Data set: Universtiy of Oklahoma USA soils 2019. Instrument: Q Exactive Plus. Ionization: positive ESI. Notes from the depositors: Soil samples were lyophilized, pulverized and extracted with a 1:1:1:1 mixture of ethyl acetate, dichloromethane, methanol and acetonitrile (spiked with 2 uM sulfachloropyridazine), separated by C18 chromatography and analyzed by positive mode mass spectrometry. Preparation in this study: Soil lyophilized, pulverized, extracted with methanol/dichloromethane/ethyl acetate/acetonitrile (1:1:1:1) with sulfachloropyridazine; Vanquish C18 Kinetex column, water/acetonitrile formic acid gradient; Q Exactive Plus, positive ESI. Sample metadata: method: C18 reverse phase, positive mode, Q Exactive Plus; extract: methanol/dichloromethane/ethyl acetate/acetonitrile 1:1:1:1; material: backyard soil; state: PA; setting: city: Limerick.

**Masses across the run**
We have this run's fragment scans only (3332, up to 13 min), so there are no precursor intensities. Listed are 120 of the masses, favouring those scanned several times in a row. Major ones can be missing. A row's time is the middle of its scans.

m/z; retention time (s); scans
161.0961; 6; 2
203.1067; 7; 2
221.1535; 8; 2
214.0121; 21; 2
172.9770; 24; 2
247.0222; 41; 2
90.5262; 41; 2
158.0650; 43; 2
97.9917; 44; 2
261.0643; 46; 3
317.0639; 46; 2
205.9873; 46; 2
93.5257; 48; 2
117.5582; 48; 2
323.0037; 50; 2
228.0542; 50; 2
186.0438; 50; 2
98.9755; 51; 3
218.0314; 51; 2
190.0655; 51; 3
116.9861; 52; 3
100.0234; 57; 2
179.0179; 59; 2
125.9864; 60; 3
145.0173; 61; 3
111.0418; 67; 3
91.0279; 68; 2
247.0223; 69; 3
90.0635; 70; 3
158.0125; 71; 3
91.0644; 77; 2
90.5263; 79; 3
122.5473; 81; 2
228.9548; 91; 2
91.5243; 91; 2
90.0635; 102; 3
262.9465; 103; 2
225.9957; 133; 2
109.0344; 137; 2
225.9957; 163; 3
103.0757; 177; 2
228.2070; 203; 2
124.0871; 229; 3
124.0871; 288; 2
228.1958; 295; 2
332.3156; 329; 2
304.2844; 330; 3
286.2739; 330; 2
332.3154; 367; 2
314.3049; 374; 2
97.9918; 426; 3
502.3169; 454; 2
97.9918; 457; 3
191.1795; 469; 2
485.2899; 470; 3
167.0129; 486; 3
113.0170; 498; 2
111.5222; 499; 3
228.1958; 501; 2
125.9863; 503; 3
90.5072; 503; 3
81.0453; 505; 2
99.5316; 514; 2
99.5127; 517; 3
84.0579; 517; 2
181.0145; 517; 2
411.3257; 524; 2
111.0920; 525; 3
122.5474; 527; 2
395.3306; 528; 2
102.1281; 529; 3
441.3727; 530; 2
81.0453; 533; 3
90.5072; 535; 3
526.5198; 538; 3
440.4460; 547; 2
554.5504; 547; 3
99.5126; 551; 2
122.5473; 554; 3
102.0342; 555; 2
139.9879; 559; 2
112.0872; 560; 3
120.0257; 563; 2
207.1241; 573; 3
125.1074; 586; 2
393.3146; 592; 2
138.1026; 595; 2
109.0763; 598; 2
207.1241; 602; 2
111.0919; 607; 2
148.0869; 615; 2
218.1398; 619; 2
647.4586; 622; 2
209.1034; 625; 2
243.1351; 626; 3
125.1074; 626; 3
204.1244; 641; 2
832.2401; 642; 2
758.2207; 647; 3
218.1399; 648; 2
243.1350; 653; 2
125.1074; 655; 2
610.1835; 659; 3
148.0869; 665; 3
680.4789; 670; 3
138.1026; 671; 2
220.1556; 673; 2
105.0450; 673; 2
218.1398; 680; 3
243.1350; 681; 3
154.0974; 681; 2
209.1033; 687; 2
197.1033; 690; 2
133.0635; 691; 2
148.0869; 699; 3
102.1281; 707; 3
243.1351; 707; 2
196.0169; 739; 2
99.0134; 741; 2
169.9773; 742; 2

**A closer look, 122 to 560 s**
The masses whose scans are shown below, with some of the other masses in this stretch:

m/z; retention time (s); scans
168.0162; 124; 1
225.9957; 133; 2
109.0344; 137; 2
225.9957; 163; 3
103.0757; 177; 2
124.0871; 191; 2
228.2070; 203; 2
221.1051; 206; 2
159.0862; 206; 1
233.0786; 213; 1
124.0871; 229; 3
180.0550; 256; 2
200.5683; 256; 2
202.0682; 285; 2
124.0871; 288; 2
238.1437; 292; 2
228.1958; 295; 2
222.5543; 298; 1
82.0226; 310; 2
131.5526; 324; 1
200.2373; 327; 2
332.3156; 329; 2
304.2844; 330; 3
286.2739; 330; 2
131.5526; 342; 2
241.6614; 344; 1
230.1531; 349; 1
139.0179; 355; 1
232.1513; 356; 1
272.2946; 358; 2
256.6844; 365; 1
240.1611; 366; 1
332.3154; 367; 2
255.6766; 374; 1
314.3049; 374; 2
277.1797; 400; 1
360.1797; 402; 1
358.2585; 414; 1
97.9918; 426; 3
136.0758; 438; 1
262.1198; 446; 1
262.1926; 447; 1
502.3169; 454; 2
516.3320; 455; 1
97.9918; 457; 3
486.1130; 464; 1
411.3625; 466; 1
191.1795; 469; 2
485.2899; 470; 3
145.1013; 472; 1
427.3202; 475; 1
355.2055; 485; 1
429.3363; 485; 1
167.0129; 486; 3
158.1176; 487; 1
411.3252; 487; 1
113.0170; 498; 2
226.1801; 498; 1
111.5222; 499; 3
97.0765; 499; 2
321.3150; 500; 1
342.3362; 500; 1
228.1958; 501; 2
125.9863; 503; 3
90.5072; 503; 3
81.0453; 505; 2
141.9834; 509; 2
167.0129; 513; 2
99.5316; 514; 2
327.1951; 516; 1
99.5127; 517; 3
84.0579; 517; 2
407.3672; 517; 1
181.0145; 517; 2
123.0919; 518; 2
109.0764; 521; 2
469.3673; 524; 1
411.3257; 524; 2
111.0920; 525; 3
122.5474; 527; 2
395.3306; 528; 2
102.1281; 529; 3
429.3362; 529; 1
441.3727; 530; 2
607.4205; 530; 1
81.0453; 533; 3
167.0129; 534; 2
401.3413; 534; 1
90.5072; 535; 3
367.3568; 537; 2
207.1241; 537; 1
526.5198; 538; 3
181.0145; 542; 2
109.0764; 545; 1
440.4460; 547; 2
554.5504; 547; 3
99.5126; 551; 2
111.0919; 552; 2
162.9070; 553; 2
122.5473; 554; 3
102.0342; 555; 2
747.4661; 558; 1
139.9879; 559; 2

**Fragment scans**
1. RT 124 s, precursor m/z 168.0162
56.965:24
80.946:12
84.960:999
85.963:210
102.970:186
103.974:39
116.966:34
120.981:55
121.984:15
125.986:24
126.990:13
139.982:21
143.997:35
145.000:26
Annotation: Reads as inorganic or metal-containing ion. Confidence 0.80.

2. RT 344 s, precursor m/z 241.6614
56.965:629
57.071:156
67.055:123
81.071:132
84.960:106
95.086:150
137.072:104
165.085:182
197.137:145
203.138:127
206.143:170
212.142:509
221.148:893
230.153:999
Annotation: Unassigned.

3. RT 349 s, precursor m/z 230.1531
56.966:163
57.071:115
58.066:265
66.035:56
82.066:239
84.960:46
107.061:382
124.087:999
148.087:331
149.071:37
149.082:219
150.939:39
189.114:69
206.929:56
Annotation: By mass alone: 82.066 C5H8N+, 58.066 C3H8N+.

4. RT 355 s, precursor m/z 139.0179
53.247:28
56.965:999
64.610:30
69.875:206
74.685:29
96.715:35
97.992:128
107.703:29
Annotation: Probably not a sample metabolite as such: calcium adduct ion, CaC4H7N2O+. This scan alone may not settle the call. Confidence 0.77.

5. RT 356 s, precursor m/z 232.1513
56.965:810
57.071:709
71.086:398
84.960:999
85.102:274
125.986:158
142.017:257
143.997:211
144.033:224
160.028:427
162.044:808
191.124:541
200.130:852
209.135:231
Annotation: Unknown.

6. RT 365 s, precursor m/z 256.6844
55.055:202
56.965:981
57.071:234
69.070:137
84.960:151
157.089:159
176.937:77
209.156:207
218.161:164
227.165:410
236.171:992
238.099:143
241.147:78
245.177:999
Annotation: Unknown.

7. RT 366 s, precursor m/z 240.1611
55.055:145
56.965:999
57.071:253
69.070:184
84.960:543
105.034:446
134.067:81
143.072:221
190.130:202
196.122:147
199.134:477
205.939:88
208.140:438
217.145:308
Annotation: By mass alone: 69.070 C5H9+.

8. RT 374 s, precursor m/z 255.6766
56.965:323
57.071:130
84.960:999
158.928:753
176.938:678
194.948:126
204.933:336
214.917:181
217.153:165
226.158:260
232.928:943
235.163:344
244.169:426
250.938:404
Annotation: Unknown.

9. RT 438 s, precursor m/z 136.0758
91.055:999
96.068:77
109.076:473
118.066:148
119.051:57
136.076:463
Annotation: Mass differences fit H2O to 118.066, CH3NO to 91.055. By mass alone: 118.066 C8H8N+, 91.055 C7H7+.

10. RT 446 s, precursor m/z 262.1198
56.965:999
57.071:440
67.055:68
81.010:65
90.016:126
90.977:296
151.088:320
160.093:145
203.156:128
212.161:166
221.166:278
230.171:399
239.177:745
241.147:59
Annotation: By mass alone: 67.055 C5H7+, 57.071 C4H9+.

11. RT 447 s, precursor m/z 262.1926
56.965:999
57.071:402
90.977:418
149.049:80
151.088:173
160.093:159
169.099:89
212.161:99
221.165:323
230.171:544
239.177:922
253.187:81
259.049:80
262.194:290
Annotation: By mass alone: 57.071 C4H9+.

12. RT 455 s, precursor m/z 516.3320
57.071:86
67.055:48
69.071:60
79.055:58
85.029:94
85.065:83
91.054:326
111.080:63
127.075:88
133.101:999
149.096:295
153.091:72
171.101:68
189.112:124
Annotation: Ion C30H46NO6+, likely [M+NH4]+ of C30H42O6; structure open. Confidence 0.74.
Annotated peaks:
  57.071 C4H9+
  67.055 C5H7+
  69.071 C5H9+
  79.055 C6H7+
  85.029 C4H5O2+
  85.065 C5H9O+
  91.054 C7H7+
  111.080 C7H11O+
  127.075 C7H11O2+
  133.101 C10H13+
  149.096 C10H13O+
  153.091 C9H13O2+
  189.112 C9H17O4+

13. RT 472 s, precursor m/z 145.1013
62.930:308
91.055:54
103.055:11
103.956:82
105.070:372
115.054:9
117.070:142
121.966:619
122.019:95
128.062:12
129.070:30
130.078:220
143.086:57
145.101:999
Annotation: Composition C11H13+; not identified further.

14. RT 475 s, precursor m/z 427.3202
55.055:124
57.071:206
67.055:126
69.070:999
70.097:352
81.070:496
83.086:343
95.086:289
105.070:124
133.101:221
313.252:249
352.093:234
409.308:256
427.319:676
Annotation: By mass alone: 133.101 C10H13+, 105.070 C8H9+, 95.086 C7H11+, 83.086 C6H11+, 81.070 C6H9+, 69.070 C5H9+, 67.055 C5H7+, 57.071 C4H9+, 55.055 C4H7+.

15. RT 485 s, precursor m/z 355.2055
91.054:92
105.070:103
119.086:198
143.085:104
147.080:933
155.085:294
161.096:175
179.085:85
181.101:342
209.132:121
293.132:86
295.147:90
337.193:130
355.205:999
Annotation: Candidate ion formulas, none certain: C26H27O+ 0.83; C18H31N2O3S+ 0.16. Assuming C26H27O+: peaks explained: 293.132 C23H17+, 209.132 C16H17+, 181.101 C14H13+, 179.085 C14H11+, 161.096 C11H13O+, 155.085 C12H11+, 147.080 C10H11O+, 143.085 C11H11+, 119.086 C9H11+, 105.070 C8H9+, 91.054 C7H7+.

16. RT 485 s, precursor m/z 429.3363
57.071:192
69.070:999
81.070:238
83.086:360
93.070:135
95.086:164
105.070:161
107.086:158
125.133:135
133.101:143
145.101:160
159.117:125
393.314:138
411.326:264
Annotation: Level 2: Ergosterol peroxide | C28H44O3 | [M+H]+ | CC(C)C(C)C=CC(C)C1CCC2C1(C)CCC1C23C=CC2(CC(O)CCC12C)OO3.
Annotated peaks:
  57.071 C4H9+
  69.070 C5H9+
  81.070 C6H9+
  83.086 C6H11+
  93.070 C7H9+
  95.086 C7H11+
  105.070 C8H9+
  107.086 C8H11+
  125.133 C9H17+ (*C(C)C=CC(C)C(C)C)
  133.101 C10H13+
  145.101 C11H13+
  159.117 C12H15+
  393.314 C28H41O+
  411.326 C28H43O2+

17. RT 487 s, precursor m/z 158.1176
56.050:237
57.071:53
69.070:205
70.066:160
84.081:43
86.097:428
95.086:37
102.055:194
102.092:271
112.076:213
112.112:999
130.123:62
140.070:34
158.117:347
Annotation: Ion C8H16NO2+, likely [M+H]+ of C8H15NO2; structure open. Confidence 0.86.
Structure candidates for C8H15NO2 [M+H]+, most likely first:
  13% 2-(ethenylamino)-4-methylpentanoic acid, C=CNC(CC(C)C)C(=O)O
  4% 2-methyl-4-(2-methylpropyl)-1,3-oxazolidin-5-one, CC(C)CC1NC(C)OC1=O
  83% something else
Annotated peaks:
  56.050 C3H6N+
  57.071 C4H9+
  69.070 C5H9+
  70.066 C4H8N+
  84.081 C5H10N+
  86.097 C5H12N+
  102.055 C4H8NO2+
  102.092 C5H12NO+
  112.076 C6H10NO+
  112.112 C7H14N+
  130.123 C7H16NO+
  158.117 C8H16NO2+ precursor

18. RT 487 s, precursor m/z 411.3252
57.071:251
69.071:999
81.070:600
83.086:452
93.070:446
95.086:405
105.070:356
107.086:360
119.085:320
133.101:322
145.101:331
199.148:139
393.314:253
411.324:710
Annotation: Appears at about the same time as scan 16, and together they fit one molecule, C28H44O3, as [M+H]+ there and [M+H-H2O]+ here. So this ion is probably C28H43O2+.
Annotated peaks:
  57.071 C4H9+
  69.071 C5H9+
  81.070 C6H9+
  83.086 C6H11+
  93.070 C7H9+
  95.086 C7H11+
  105.070 C8H9+
  107.086 C8H11+
  119.085 C9H11+
  133.101 C10H13+
  145.101 C11H13+
  199.148 C15H19+
  411.324 C28H43O2+ precursor

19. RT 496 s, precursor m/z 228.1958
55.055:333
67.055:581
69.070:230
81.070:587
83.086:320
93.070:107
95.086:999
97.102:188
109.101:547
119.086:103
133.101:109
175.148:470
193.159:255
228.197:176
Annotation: Composition C13H26NO2+; not identified further. Confidence 1.00.
Annotated peaks:
  55.055 C4H7+
  67.055 C5H7+
  69.070 C5H9+
  81.070 C6H9+
  83.086 C6H11+
  93.070 C7H9+
  95.086 C7H11+
  97.102 C7H13+
  109.101 C8H13+
  119.086 C9H11+
  133.101 C10H13+
  175.148 C13H19+
  193.159 C13H21O+
  228.197 C13H26NO2+ precursor

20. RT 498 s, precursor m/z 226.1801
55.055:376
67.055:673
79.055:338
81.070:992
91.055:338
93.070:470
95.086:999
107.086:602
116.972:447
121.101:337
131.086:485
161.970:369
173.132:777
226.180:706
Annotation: Composition C13H24NO2+; not identified further. Confidence 1.00.
Annotated peaks:
  55.055 C4H7+
  67.055 C5H7+
  79.055 C6H7+
  81.070 C6H9+
  91.055 C7H7+
  93.070 C7H9+
  95.086 C7H11+
  107.086 C8H11+
  121.101 C9H13+
  131.086 C10H11+
  173.132 C13H17+
  226.180 C13H24NO2+ precursor

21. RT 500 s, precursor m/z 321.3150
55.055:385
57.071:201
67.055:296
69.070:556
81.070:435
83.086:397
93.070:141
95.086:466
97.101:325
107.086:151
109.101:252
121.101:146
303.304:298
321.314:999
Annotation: Composition C22H41O+; not identified further. Confidence 1.00.
Annotated peaks:
  55.055 C4H7+
  57.071 C4H9+
  67.055 C5H7+
  69.070 C5H9+
  81.070 C6H9+
  83.086 C6H11+
  93.070 C7H9+
  95.086 C7H11+
  97.101 C7H13+
  107.086 C8H11+
  109.101 C8H13+
  121.101 C9H13+
  303.304 C22H39+
  321.314 C22H41O+ precursor

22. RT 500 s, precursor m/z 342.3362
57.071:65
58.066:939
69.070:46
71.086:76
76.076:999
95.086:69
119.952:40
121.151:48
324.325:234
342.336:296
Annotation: Ion C21H44NO2+, likely [M+H]+ of C21H43NO2; structure open. Confidence 0.99.
Structure candidates for C21H43NO2 [M+H]+, most likely first:
  48% N-(2-hydroxypropyl)octadecanamide, CCCCCCCCCCCCCCCCCC(=O)NCC(C)O
  52% something else
Annotated peaks:
  57.071 C4H9+
  58.066 C3H8N+
  69.070 C5H9+
  71.086 C5H11+
  76.076 C3H10NO+
  95.086 C7H11+
  342.336 C21H44NO2+ precursor

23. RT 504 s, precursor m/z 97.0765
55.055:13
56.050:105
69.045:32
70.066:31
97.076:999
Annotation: Composition C5H9N2+; not identified further. Confidence 1.00. Likely class: Azoles.
Annotated peaks:
  55.055 C4H7+
  56.050 C3H6N+
  69.045 C3H5N2+
  70.066 C4H8N+
  97.076 C5H9N2+ precursor

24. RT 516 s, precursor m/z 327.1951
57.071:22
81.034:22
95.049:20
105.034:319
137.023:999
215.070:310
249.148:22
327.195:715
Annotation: Putatively Octabenzone (C21H26O3, [M+H]+): CCCCCCCCOc1ccc(C(=O)c2ccccc2)c(O)c1.
Annotated peaks:
  57.071 C4H9+ (*CCCC)
  81.034 C5H5O+
  95.049 C6H7O+
  105.034 C7H5O+ benzoyl
  137.023 C7H5O3+
  215.070 C13H11O3+ (*Oc1ccc(C(=O)c2ccccc2)c(O)c1)
  249.148 C15H21O3+
  327.195 C21H27O3+ precursor

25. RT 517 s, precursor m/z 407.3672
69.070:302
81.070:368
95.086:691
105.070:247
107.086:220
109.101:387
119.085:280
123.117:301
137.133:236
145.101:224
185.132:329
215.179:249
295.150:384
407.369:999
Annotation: Composition C30H47+; not identified further. Confidence 0.97.
Annotated peaks:
  69.070 C5H9+
  81.070 C6H9+
  95.086 C7H11+
  105.070 C8H9+
  107.086 C8H11+
  109.101 C8H13+
  119.085 C9H11+
  123.117 C9H15+
  137.133 C10H17+
  145.101 C11H13+
  185.132 C14H17+
  215.179 C16H23+
  407.369 C30H47+ precursor

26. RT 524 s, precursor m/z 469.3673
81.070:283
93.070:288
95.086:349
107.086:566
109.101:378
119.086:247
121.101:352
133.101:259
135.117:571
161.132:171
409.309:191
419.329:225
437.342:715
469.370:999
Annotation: Composition C31H49O3+; not identified further. Confidence 1.00.
Annotated peaks:
  81.070 C6H9+
  93.070 C7H9+
  95.086 C7H11+
  107.086 C8H11+
  109.101 C8H13+
  119.086 C9H11+
  121.101 C9H13+
  133.101 C10H13+
  135.117 C10H15+
  161.132 C12H17+
  409.309 C28H41O2+
  437.342 C30H45O2+
  469.370 C31H49O3+ precursor

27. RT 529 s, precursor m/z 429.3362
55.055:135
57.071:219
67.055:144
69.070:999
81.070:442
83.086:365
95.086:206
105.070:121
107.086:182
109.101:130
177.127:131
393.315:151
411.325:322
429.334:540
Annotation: [M+H]+ of Ergosterol peroxide (C28H44O3); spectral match. C(C)(C)C(C)C=CC(C)C1CCC2C1(C)CCC1C23C=CC2(CC(O)CCC12C)OO3.
Annotated peaks:
  55.055 C4H7+
  57.071 C4H9+
  67.055 C5H7+
  69.070 C5H9+
  81.070 C6H9+
  83.086 C6H11+
  95.086 C7H11+
  105.070 C8H9+
  107.086 C8H11+
  109.101 C8H13+
  393.315 C28H41O+
  411.325 C28H43O2+
  429.334 C28H45O3+ precursor

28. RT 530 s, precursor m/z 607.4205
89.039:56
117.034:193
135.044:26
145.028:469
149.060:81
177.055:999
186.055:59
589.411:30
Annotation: Composition C35H59O8+; not identified further. Confidence 0.99. Likely class: Cinnamic acids and derivatives.
Annotated peaks:
  89.039 C7H5+
  117.034 C8H5O+
  145.028 C9H5O2+
  149.060 C9H9O2+
  177.055 C10H9O3+

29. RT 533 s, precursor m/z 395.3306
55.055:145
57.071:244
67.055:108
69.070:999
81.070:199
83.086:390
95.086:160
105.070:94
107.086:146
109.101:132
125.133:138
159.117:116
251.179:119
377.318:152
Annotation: Ion C28H43O+, likely [M+H]+ of C28H42O; structure open. Confidence 0.75. Likely class: Steroids and steroid derivatives.
Structure candidates, most likely first:
  34% CC(C)C(C)C=CC(C)C1CC=C2C3=C(CCC21C)C1(C)CCC(O)CC1=CC3 as [M+H]+
  14% Cerevisterol, CC(C)C(C)C=CC(C)C1CCC2C3=CC(O)C4(O)CC(O)CCC4(C)C3CCC21C as [M+H-2H2O]+
  52% something else
Annotated peaks:
  55.055 C4H7+
  57.071 C4H9+
  67.055 C5H7+
  69.070 C5H9+
  81.070 C6H9+
  83.086 C6H11+
  95.086 C7H11+
  105.070 C8H9+
  107.086 C8H11+
  109.101 C8H13+
  125.133 C9H17+
  159.117 C12H15+

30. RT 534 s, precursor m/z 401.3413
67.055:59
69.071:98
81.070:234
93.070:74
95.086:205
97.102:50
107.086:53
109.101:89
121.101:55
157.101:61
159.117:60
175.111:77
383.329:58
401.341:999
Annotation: Ion C27H45O2+, likely [M+H]+ of C27H44O2; structure open. Confidence 0.91.
Annotated peaks:
  67.055 C5H7+
  69.071 C5H9+
  81.070 C6H9+
  93.070 C7H9+
  95.086 C7H11+
  97.102 C7H13+
  107.086 C8H11+
  109.101 C8H13+
  121.101 C9H13+
  157.101 C12H13+
  159.117 C12H15+
  175.111 C12H15O+
  401.341 C27H45O2+ precursor

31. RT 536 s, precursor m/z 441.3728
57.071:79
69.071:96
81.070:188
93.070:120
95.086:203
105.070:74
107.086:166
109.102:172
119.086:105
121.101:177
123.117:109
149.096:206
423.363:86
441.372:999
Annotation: Ion C30H49O2+, likely [M+H]+ of C30H48O2; structure open. Confidence 0.81. Likely class: Prenol lipids.
Structure candidates for C30H48O2 [M+H]+, most likely first:
  8% allobetulone, CC1(C)CCC23CCC4(C)C(CCC5C6(C)CCC(=O)C(C)(C)C6CCC54C)C2C1OC3
  6% Canophyllal, CC1C(=O)CCC2C1(C)CCC1C2(C)CCC2(C)C3CC(C)(C)CCC3(C=O)CCC12C
  86% something else
Annotated peaks:
  57.071 C4H9+
  69.071 C5H9+
  81.070 C6H9+
  93.070 C7H9+
  95.086 C7H11+
  105.070 C8H9+
  107.086 C8H11+
  109.102 C8H13+
  119.086 C9H11+
  121.101 C9H13+
  123.117 C9H15+
  149.096 C10H13O+
  423.363 C30H47O+
  441.372 C30H49O2+ precursor

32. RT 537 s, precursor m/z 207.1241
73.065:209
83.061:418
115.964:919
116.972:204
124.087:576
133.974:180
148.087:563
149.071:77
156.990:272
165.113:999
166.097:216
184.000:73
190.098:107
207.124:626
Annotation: Composition C10H15N4O+; not identified further. Confidence 0.95.
Annotated peaks:
  73.065 C4H9O+
  83.061 C4H7N2+
  124.087 C6H10N3+
  148.087 C8H10N3+
  149.071 C8H9N2O+
  165.113 C8H13N4+
  166.097 C8H12N3O+
  190.098 C10H12N3O+
  207.124 C10H15N4O+ precursor

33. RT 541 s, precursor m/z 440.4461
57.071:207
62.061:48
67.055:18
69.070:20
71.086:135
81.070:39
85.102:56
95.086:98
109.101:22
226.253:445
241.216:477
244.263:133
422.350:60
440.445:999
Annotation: Ion C28H58NO2+, likely [M+H]+ of C28H57NO2; structure open. Confidence 0.99. Likely class: Fatty Acyls.
Annotated peaks:
  57.071 C4H9+
  62.061 C2H8NO+
  69.070 C5H9+
  71.086 C5H11+
  81.070 C6H9+
  85.102 C6H13+
  95.086 C7H11+
  109.101 C8H13+
  226.253 C15H32N+
  241.216 C15H29O2+
  244.263 C15H34NO+
  440.445 C28H58NO2+ precursor

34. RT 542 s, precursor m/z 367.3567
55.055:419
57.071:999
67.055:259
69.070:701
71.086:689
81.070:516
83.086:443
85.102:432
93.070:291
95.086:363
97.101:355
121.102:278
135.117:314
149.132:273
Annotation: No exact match. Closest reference: FA 18:1 ([M+H]+ 283.2632), shifted by +84.0939 (+C6H12). Formula C24H46O2, [M+H]+. Probably C6H12 more (longer chain); the site is not known.
Annotated peaks:
  55.055 C4H7+
  57.071 C4H9+
  67.055 C5H7+
  69.070 C5H9+
  71.086 C5H11+
  81.070 C6H9+
  83.086 C6H11+
  85.102 C6H13+
  93.070 C7H9+
  95.086 C7H11+
  97.101 C7H13+
  121.102 C9H13+
  135.117 C10H15+
  149.132 C11H17+

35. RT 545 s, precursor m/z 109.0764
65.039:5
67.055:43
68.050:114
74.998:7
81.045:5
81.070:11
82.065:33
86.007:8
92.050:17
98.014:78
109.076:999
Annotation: Composition C6H9N2+; not identified further. Confidence 0.92.
Annotated peaks:
  65.039 C5H5+
  67.055 C5H7+
  68.050 C4H6N+
  81.045 C4H5N2+
  82.065 C5H8N+
  92.050 C6H6N+
  109.076 C6H9N2+ precursor

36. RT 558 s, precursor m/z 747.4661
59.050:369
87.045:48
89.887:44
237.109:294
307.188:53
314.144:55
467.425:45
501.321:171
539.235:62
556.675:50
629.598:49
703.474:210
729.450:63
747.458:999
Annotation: By mass alone: 87.045 C4H7O2+, 59.050 C3H7O+.

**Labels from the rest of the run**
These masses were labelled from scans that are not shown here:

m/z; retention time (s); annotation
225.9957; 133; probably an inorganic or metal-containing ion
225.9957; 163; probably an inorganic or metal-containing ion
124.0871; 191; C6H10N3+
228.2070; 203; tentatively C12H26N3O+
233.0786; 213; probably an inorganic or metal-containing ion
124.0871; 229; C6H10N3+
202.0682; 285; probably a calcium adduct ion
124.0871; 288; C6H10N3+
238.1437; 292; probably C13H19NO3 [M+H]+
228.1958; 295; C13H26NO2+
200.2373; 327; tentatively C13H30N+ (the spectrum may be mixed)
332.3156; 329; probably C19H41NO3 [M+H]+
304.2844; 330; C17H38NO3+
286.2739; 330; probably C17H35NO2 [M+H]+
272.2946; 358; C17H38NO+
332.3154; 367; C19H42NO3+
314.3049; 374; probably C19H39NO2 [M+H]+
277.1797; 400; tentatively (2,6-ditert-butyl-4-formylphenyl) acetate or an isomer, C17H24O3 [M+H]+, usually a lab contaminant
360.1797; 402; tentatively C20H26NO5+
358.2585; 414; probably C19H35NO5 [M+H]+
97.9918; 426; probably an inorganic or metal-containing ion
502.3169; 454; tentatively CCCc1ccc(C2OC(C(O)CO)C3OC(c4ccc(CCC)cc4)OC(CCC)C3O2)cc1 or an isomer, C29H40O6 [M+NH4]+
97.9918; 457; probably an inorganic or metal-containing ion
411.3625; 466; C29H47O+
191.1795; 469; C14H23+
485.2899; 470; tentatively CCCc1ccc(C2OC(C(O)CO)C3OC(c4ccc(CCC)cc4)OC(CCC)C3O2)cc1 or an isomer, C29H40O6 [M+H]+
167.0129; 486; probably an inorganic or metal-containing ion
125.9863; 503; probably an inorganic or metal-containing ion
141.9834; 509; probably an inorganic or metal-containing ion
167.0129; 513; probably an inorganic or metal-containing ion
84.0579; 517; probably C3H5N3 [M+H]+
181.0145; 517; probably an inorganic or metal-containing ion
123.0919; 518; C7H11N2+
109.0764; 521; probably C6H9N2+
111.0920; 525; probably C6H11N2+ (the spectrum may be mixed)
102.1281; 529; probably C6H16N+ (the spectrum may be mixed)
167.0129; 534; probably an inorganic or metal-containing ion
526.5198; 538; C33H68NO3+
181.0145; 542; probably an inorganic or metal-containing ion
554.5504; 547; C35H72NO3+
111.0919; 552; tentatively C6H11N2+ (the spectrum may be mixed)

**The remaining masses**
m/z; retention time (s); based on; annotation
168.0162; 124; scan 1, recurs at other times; probably an inorganic or metal-containing ion (perhaps background, or a peak's tail)
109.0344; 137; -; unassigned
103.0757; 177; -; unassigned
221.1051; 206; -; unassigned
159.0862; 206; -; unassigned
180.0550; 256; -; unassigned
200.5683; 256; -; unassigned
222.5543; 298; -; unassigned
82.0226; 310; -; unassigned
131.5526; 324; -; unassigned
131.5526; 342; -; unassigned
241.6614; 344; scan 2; unassigned
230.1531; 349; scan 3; unassigned
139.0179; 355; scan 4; probably a calcium adduct ion
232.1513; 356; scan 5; unassigned
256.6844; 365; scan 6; unassigned
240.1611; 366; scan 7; unassigned
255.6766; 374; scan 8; unassigned
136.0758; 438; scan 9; unassigned
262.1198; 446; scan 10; unassigned
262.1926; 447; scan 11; unassigned
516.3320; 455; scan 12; probably C30H42O6 [M+NH4]+
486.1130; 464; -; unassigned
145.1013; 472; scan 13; probably C11H13+
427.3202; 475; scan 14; unassigned
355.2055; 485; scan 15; unassigned
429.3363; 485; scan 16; putatively Ergosterol peroxide, C28H44O3 [M+H]+
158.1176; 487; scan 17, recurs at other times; probably C8H15NO2 [M+H]+ (perhaps background, or a peak's tail)
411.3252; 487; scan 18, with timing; probably [M+H-H2O]+ of the molecule that gives 429.3363 (putatively Ergosterol peroxide)
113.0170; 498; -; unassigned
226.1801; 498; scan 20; C13H24NO2+
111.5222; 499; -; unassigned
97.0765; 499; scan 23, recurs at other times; C5H9N2+ (perhaps background, or a peak's tail)
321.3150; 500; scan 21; C22H41O+
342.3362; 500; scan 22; probably C21H43NO2 [M+H]+
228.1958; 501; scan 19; C13H26NO2+
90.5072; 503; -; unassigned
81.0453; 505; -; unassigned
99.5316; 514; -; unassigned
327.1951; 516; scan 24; putatively Octabenzone, C21H26O3 [M+H]+, usually a lab contaminant
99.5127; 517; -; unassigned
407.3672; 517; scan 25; C30H47+
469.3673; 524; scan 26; C31H49O3+
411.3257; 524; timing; probably [M+H-H2O]+ of the molecule that gives 429.3362 (putatively Ergosterol peroxide)
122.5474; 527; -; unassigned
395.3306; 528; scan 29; probably C28H42O [M+H]+
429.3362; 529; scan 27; putatively Ergosterol peroxide, C28H44O3 [M+H]+
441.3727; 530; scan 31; probably C30H48O2 [M+H]+
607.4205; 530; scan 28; C35H59O8+
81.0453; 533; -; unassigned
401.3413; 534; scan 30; probably C27H44O2 [M+H]+
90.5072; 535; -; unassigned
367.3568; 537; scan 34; probably C24H46O2 [M+H]+
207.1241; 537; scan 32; C10H15N4O+
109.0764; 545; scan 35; C6H9N2+
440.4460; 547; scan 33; probably C28H57NO2 [M+H]+
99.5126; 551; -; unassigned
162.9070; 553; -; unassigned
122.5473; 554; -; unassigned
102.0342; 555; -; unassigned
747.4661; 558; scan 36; unassigned
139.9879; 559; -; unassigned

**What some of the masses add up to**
- At 485 s, 2 masses probably come from one molecule, putatively Ergosterol peroxide (C28H44O3): 429.3363 [M+H]+ and 411.3252 [M+H-H2O]+.
- At 529 s, 2 masses probably come from one molecule, putatively Ergosterol peroxide (C28H44O3): 429.3362 [M+H]+ and 411.3257 [M+H-H2O]+.